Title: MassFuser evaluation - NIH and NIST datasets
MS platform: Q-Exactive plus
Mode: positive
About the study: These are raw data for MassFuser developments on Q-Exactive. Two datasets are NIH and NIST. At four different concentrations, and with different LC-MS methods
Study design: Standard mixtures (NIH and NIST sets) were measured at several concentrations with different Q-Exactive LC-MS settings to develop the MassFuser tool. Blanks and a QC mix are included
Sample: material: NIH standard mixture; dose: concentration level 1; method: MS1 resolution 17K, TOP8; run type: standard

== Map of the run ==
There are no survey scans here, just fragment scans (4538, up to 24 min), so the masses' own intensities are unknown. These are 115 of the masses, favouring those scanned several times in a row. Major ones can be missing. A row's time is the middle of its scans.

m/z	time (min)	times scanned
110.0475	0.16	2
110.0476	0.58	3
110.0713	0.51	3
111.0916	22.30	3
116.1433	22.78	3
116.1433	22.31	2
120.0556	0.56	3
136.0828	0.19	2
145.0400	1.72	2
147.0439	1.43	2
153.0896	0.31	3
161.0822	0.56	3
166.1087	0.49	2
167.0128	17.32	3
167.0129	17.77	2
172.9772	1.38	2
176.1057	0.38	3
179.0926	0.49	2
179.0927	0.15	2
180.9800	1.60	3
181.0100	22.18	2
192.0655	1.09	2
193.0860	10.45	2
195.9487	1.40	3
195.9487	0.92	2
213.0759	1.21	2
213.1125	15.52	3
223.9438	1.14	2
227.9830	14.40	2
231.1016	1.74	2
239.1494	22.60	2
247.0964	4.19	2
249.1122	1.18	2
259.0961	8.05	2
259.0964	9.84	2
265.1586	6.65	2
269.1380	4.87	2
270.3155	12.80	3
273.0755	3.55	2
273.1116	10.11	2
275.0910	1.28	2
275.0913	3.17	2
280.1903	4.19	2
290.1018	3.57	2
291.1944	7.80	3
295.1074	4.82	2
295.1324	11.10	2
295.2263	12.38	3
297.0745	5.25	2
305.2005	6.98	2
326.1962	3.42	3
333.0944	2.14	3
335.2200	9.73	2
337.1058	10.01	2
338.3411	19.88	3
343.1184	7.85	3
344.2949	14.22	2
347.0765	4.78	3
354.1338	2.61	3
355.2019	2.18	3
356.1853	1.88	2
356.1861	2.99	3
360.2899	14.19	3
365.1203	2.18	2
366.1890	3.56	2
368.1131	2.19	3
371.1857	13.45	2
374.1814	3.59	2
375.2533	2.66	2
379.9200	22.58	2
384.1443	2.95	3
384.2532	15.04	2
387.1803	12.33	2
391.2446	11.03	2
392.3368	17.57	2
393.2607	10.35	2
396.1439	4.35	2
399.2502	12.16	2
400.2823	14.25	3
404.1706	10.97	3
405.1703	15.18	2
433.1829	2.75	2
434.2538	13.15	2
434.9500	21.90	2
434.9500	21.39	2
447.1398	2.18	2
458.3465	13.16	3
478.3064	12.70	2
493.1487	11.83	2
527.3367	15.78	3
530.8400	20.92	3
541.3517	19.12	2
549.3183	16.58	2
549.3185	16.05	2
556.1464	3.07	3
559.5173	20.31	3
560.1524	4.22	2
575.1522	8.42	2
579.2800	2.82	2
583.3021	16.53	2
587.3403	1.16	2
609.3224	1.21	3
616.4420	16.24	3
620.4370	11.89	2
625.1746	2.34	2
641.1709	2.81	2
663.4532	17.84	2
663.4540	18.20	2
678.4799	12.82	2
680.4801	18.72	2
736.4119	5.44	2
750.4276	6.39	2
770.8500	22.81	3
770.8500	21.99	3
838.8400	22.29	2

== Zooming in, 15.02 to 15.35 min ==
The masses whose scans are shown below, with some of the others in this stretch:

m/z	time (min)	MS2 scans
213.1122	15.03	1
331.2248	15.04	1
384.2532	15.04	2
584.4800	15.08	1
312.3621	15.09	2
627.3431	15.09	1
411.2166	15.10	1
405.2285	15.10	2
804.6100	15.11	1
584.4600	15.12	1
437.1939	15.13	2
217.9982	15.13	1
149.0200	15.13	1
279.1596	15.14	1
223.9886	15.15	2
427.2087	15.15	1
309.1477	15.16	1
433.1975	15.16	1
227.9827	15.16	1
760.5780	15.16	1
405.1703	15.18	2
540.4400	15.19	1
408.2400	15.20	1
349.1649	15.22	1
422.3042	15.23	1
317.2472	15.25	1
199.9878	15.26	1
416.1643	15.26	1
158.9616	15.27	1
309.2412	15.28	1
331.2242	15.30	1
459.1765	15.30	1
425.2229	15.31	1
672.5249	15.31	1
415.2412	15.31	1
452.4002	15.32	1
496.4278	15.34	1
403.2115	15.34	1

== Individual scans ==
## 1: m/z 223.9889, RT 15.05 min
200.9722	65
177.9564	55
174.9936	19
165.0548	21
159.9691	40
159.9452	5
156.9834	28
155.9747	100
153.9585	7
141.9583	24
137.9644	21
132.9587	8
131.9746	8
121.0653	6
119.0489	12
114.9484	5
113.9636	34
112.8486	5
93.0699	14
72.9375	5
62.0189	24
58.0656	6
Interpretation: Reads as inorganic or metal-containing ion.

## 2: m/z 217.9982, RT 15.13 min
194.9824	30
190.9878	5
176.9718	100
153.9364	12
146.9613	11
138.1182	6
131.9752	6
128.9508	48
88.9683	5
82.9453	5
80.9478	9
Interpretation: Reads as inorganic or metal-containing ion.

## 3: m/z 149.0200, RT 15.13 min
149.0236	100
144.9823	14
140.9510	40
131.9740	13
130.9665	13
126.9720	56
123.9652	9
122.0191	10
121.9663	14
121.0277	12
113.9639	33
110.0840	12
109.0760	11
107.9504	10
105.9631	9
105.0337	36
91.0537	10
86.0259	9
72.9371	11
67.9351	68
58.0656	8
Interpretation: Reads as inorganic or metal-containing ion.

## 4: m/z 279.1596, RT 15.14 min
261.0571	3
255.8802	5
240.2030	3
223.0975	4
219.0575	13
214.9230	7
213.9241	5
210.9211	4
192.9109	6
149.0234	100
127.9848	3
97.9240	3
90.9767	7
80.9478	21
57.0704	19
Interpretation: Tentative formulas, best first: C16H23O4+ 0.30. Small ions: 57.0704 C4H9+.

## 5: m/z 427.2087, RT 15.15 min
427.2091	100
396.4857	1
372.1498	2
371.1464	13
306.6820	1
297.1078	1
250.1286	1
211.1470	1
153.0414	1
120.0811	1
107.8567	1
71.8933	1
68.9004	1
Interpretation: Ion C23H32NaO6+, likely [M+Na]+ of C23H32O6; structure open. Likely class: Benzopyrans. Another ion of the same compound would help confirm this.
Fragment ions:
  371.1464 C19H24NaO6+ (C4H8 lost)
  427.2091 precursor

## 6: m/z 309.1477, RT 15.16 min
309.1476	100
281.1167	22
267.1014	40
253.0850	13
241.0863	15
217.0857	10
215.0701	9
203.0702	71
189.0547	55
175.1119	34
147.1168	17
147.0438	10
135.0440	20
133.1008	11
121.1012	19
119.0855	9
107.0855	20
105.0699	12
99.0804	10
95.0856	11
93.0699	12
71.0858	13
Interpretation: Tentative formulas, best first: C20H21O3+ 0.65. Assuming C20H21O3+: fragment formulas: 281.1167 C18H17O3+, 267.1014 C17H15O3+, 253.0850 C16H13O3+, 241.0863 C15H13O3+, 217.0857 C13H13O3+, 215.0701 C13H11O3+, 203.0702 C12H11O3+, 189.0547 C11H9O3+, 175.1119 C12H15O+, 147.1168 C11H15+, 147.0438 C9H7O2+, 135.0440 C8H7O2+, 133.1008 C10H13+, 121.1012 C9H13+, 119.0855 C9H11+, 107.0855 C8H11+, 105.0699 C8H9+, 99.0804 C6H11O+, 95.0856 C7H11+, 93.0699 C7H9+, 71.0858 C5H11+. Mass differences fit C2H4 to 281.1167, C3H6 to 267.1014, C4H8 to 253.0850, C5H8 to 241.0863.

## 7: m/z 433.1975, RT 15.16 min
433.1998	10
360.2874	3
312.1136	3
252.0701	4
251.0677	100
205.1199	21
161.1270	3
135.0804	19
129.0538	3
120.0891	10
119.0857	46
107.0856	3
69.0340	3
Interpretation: Ion formula probably C25H30NaO5+. Another ion of the same compound would help confirm this.
Fragment ions:
  119.0857 C9H11+
  135.0804 C9H11O+
  205.1199 C11H18NaO2+
  251.0677 C14H12NaO3+ (C11H18O2 lost)
  433.1998 precursor

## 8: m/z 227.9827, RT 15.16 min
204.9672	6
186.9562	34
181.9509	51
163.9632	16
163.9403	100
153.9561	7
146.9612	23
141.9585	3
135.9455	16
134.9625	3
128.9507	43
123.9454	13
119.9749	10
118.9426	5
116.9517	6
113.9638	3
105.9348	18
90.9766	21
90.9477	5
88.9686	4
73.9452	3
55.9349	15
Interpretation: Reads as inorganic or metal-containing ion.

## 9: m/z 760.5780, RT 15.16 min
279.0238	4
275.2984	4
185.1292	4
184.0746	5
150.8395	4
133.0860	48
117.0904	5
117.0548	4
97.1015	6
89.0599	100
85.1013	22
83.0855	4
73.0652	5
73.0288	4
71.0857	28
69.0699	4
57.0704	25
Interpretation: Tentatively CCCCCCCCCCCCCCOCCOCCOCCOCCOCCOCCOCCOCCOCCOCCOCCOCCO or a related isomer (C38H78O13, [M+NH4]+). Likely class: Organooxygen compounds.
Fragment ions:
  57.0704 C4H9+
  71.0857 C5H11+
  73.0288 C3H5O2+
  73.0652 C4H9O+
  83.0855 C6H11+
  85.1013 C6H13+
  89.0599 C4H9O2+
  97.1015 C7H13+
  117.0548 C5H9O3+
  117.0904 C6H13O2+
  133.0860 C6H13O3+

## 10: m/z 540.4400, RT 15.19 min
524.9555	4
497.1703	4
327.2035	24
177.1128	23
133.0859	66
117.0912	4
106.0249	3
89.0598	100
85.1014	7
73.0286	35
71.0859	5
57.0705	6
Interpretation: Small ions: 133.0859 C6H13O3+, 89.0598 C4H9O2+, 85.1014 C6H13+, 73.0286 C3H5O2+, 71.0859 C5H11+, 57.0705 C4H9+.

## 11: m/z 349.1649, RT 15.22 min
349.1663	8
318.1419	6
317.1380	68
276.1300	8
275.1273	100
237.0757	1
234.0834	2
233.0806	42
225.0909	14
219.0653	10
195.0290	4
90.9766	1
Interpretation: Ion formula C19H25O6+; adduct and structure open. Possibly formed in the source.
Fragment ions:
  195.0290 C9H7O5+ (C10H18O lost)
  219.0653 C12H11O4+ (C7H14O2 lost)
  233.0806 C13H13O4+ (C6H12O2 lost)
  275.1273 C16H19O4+ (C3H6O2 lost)
  317.1380 C18H21O5+ (CH4O lost)
  349.1663 precursor

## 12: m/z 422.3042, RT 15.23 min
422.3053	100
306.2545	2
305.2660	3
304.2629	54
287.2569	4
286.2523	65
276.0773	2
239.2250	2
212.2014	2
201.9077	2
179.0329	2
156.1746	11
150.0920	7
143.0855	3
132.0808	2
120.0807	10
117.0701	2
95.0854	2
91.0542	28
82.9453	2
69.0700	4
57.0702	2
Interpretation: Ion formula C28H40NO2+; adduct and structure open.
Fragment ions:
  69.0700 C5H9+
  91.0542 C7H7+
  120.0807 C8H10N+
  143.0855 C11H11+
  150.0920 C9H12NO+
  156.1746 C10H22N+
  286.2523 C20H32N+ (C8H8O2 lost)
  304.2629 C20H34NO+ (C8H6O lost)
  422.3053 precursor

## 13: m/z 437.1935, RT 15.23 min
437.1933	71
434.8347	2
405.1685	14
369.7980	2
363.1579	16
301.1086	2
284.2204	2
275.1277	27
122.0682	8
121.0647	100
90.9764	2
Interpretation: Ion formula probably C24H30NaO6+. This scan alone may not settle the call.
Fragment ions:
  121.0647 C8H9O+
  275.1277 C16H19O4+ (C8H11NaO2 lost)
  405.1685 C23H26NaO5+ (CH4O lost)
  437.1933 precursor

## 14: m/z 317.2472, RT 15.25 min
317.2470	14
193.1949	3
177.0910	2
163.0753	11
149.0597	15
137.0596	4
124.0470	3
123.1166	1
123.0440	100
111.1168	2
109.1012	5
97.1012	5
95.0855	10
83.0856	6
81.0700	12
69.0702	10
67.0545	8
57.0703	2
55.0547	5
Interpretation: Ion formula C21H33O2+; adduct and structure open.
Fragment ions:
  55.0547 C4H7+
  67.0545 C5H7+
  69.0702 C5H9+
  81.0700 C6H9+
  83.0856 C6H11+
  95.0855 C7H11+
  97.1012 C7H13+
  109.1012 C8H13+
  123.0440 C7H7O2+ (C14H26 lost)
  149.0597 C9H9O2+ (C12H24 lost)
  163.0753 C10H11O2+ (C11H22 lost)
  317.2470 precursor

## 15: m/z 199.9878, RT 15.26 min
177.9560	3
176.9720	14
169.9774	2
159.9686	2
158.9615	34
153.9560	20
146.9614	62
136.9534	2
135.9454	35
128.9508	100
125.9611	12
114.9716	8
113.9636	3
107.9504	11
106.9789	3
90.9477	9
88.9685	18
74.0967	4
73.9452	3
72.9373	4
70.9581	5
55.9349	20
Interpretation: Reads as inorganic or metal-containing ion.

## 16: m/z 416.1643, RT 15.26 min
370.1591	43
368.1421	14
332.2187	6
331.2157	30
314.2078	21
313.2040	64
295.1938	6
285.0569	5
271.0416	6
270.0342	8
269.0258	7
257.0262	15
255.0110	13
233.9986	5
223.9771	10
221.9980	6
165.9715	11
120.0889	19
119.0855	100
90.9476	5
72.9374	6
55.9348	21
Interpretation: Mass differences fit CH2O2 to 370.1591. Small ions: 119.0855 C9H11+.

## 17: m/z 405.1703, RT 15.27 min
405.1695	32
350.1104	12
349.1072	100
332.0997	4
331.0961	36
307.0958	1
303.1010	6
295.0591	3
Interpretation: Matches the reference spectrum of osajin. Formula C25H24O5, ion [M+H]+, structure CC(C)=CCc1c2c(c3occ(-c4ccc(O)cc4)c(=O)c3c1O)C=CC(C)(C)O2. No standard was run, so an isomer is possible.
Fragment ions:
  295.0591 C17H11O5+ (C8H14 lost)
  303.1010 C20H15O3+ (C5H10O2 lost)
  307.0958 C19H15O4+ (C6H10O lost)
  331.0961 C21H15O4+ (C4H10O lost)
  349.1072 C21H17O5+ (C4H8 lost)
  405.1695 precursor

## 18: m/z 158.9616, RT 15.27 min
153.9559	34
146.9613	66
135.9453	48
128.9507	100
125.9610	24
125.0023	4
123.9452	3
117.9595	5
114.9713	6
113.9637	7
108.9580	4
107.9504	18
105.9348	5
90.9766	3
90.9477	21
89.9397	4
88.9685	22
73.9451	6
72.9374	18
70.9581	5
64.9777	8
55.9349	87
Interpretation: Reads as salt cluster ion.

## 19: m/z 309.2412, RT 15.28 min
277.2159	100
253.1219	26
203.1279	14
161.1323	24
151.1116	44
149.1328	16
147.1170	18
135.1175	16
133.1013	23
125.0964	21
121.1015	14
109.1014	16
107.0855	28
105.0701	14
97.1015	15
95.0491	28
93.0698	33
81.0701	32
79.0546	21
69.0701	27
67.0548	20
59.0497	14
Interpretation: Likely the lipid FA 18:3;O methyl ester (C19H32O3, [M+H]+).
Fragment ions:
  59.0497 C3H7O+
  67.0548 C5H7+
  69.0701 C5H9+
  79.0546 C6H7+
  81.0701 C6H9+
  93.0698 C7H9+
  95.0491 C6H7O+
  97.1015 C7H13+
  105.0701 C8H9+
  107.0855 C8H11+
  109.1014 C8H13+
  121.1015 C9H13+ (C10H20O3 lost)
  125.0964 C8H13O+ (C11H20O2 lost)
  133.1013 C10H13+ (C9H20O3 lost)
  135.1175 C10H15+ (C9H18O3 lost)
  147.1170 C11H15+ (C8H18O3 lost)
  149.1328 C11H17+ (C8H16O3 lost)
  151.1116 C10H15O+ (C9H18O2 lost)
  161.1323 C12H17+ (C7H16O3 lost)
  277.2159 C18H29O2+ (CH4O lost)

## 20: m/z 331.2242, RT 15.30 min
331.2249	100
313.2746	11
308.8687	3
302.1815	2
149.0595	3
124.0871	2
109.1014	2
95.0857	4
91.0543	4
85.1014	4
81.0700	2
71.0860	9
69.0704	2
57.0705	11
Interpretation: Appears at about the same time as scan 19, and together they fit one molecule, C19H32O3, as [M+H]+ there and [M+Na]+ here. The ion is then C19H32NaO3+.
Fragment ions:
  57.0705 C4H9+
  69.0704 C5H9+
  71.0860 C5H11+
  81.0700 C6H9+
  85.1014 C6H13+
  91.0543 C7H7+
  95.0857 C7H11+
  109.1014 C8H13+
  149.0595 C9H9O2+
  331.2249 precursor

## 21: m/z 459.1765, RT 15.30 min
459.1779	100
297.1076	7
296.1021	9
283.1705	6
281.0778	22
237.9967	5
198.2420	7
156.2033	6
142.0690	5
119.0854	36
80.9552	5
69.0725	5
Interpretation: Tentatively Isochapelieric acid methyl ester, COC(=O)CC(c1ccccc1)c1c2c(c(O)c3c1OC(C)C(C)C3=O)C=CC(C)(C)O2 (C26H28O6, [M+Na]+).
Fragment ions:
  119.0854 C9H11+
  281.0778 C15H14NaO4+ (C11H14O2 lost)
  283.1705 C19H23O2+ (C7H5NaO4 lost)
  296.1021 C16H17NaO4+•
  459.1779 precursor
Structure candidates for C26H28O6 [M+Na]+, most likely first:
  Isochapelieric acid methyl ester, COC(=O)CC(c1ccccc1)c1c2c(c(O)c3c1OC(C)C(C)C3=O)C=CC(C)(C)O2 63%
  other 37%

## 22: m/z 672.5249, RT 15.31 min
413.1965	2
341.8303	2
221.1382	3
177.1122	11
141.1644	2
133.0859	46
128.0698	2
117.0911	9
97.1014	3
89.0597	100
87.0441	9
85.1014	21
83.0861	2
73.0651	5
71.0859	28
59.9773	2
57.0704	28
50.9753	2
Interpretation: Tentatively CCCCCCCCCCCCCCOCCOCCOCCOCCOCCOCCOCCOCCOCCOCCO or a related isomer (C34H70O11, [M+NH4]+). Likely class: Organooxygen compounds.
Fragment ions:
  57.0704 C4H9+
  71.0859 C5H11+
  73.0651 C4H9O+
  85.1014 C6H13+
  87.0441 C4H7O2+
  89.0597 C4H9O2+
  117.0911 C6H13O2+
  133.0859 C6H13O3+
  177.1122 C8H17O4+

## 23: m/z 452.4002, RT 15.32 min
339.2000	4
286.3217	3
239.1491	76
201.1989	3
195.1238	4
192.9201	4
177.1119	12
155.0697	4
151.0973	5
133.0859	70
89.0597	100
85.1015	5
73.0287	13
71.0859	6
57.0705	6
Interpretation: Small ions: 133.0859 C6H13O3+, 89.0597 C4H9O2+, 73.0287 C3H5O2+, 71.0859 C5H11+, 57.0705 C4H9+.

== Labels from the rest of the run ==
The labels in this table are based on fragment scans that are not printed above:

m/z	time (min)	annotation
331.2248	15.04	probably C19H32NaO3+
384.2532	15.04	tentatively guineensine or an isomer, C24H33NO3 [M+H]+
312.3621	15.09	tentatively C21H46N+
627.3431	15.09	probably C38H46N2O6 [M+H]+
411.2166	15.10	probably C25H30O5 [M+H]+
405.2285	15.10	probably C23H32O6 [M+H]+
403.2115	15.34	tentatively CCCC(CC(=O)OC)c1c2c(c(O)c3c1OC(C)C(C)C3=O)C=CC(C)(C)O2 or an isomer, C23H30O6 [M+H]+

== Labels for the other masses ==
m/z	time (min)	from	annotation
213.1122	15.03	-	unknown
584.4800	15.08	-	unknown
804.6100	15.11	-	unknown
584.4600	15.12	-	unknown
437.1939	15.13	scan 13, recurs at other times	tentatively C24H30NaO6+ (perhaps background, or a peak's tail)
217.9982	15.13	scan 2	probably an inorganic or metal-containing ion
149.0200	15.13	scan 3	probably an inorganic or metal-containing ion
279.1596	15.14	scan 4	unknown
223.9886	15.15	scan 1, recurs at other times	probably an inorganic or metal-containing ion (perhaps background, or a peak's tail)
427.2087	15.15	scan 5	probably C23H32O6 [M+Na]+
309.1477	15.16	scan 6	unknown
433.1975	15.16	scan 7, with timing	probably [M+Na]+ of the molecule that gives 411.2166 (C25H30O5)
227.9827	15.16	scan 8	probably an inorganic or metal-containing ion
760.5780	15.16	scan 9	tentatively CCCCCCCCCCCCCCOCCOCCOCCOCCOCCOCCOCCOCCOCCOCCOCCOCCO or an isomer, C38H78O13 [M+NH4]+, usually a lab contaminant
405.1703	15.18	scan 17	putatively osajin, C25H24O5 [M+H]+
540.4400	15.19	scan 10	unknown
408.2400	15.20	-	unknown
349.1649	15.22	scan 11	C19H25O6+
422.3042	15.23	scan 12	C28H40NO2+
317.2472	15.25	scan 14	C21H33O2+
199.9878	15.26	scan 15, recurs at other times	probably an inorganic or metal-containing ion (perhaps background, or a peak's tail)
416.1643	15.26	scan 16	unknown
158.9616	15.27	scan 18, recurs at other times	probably a salt cluster ion (perhaps background, or a peak's tail)
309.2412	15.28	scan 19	likely FA 18:3;O methyl ester, C19H32O3 [M+H]+
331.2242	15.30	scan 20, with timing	probably [M+Na]+ of the molecule that gives 309.2412 (likely FA 18:3;O methyl ester)
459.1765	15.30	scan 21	tentatively Isochapelieric acid methyl ester, C26H28O6 [M+Na]+
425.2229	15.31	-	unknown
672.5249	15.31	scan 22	tentatively CCCCCCCCCCCCCCOCCOCCOCCOCCOCCOCCOCCOCCOCCOCCO or an isomer, C34H70O11 [M+NH4]+, usually a lab contaminant
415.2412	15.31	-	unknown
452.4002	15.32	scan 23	unknown
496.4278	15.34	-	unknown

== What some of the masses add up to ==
- At 15.10 min, 2 masses probably come from one molecule, C25H30O5: 411.2166 [M+H]+ and 433.1975 [M+Na]+.
- At 15.28 min, 2 masses probably come from one molecule, likely FA 18:3;O methyl ester (C19H32O3): 309.2412 [M+H]+ and 331.2242 [M+Na]+.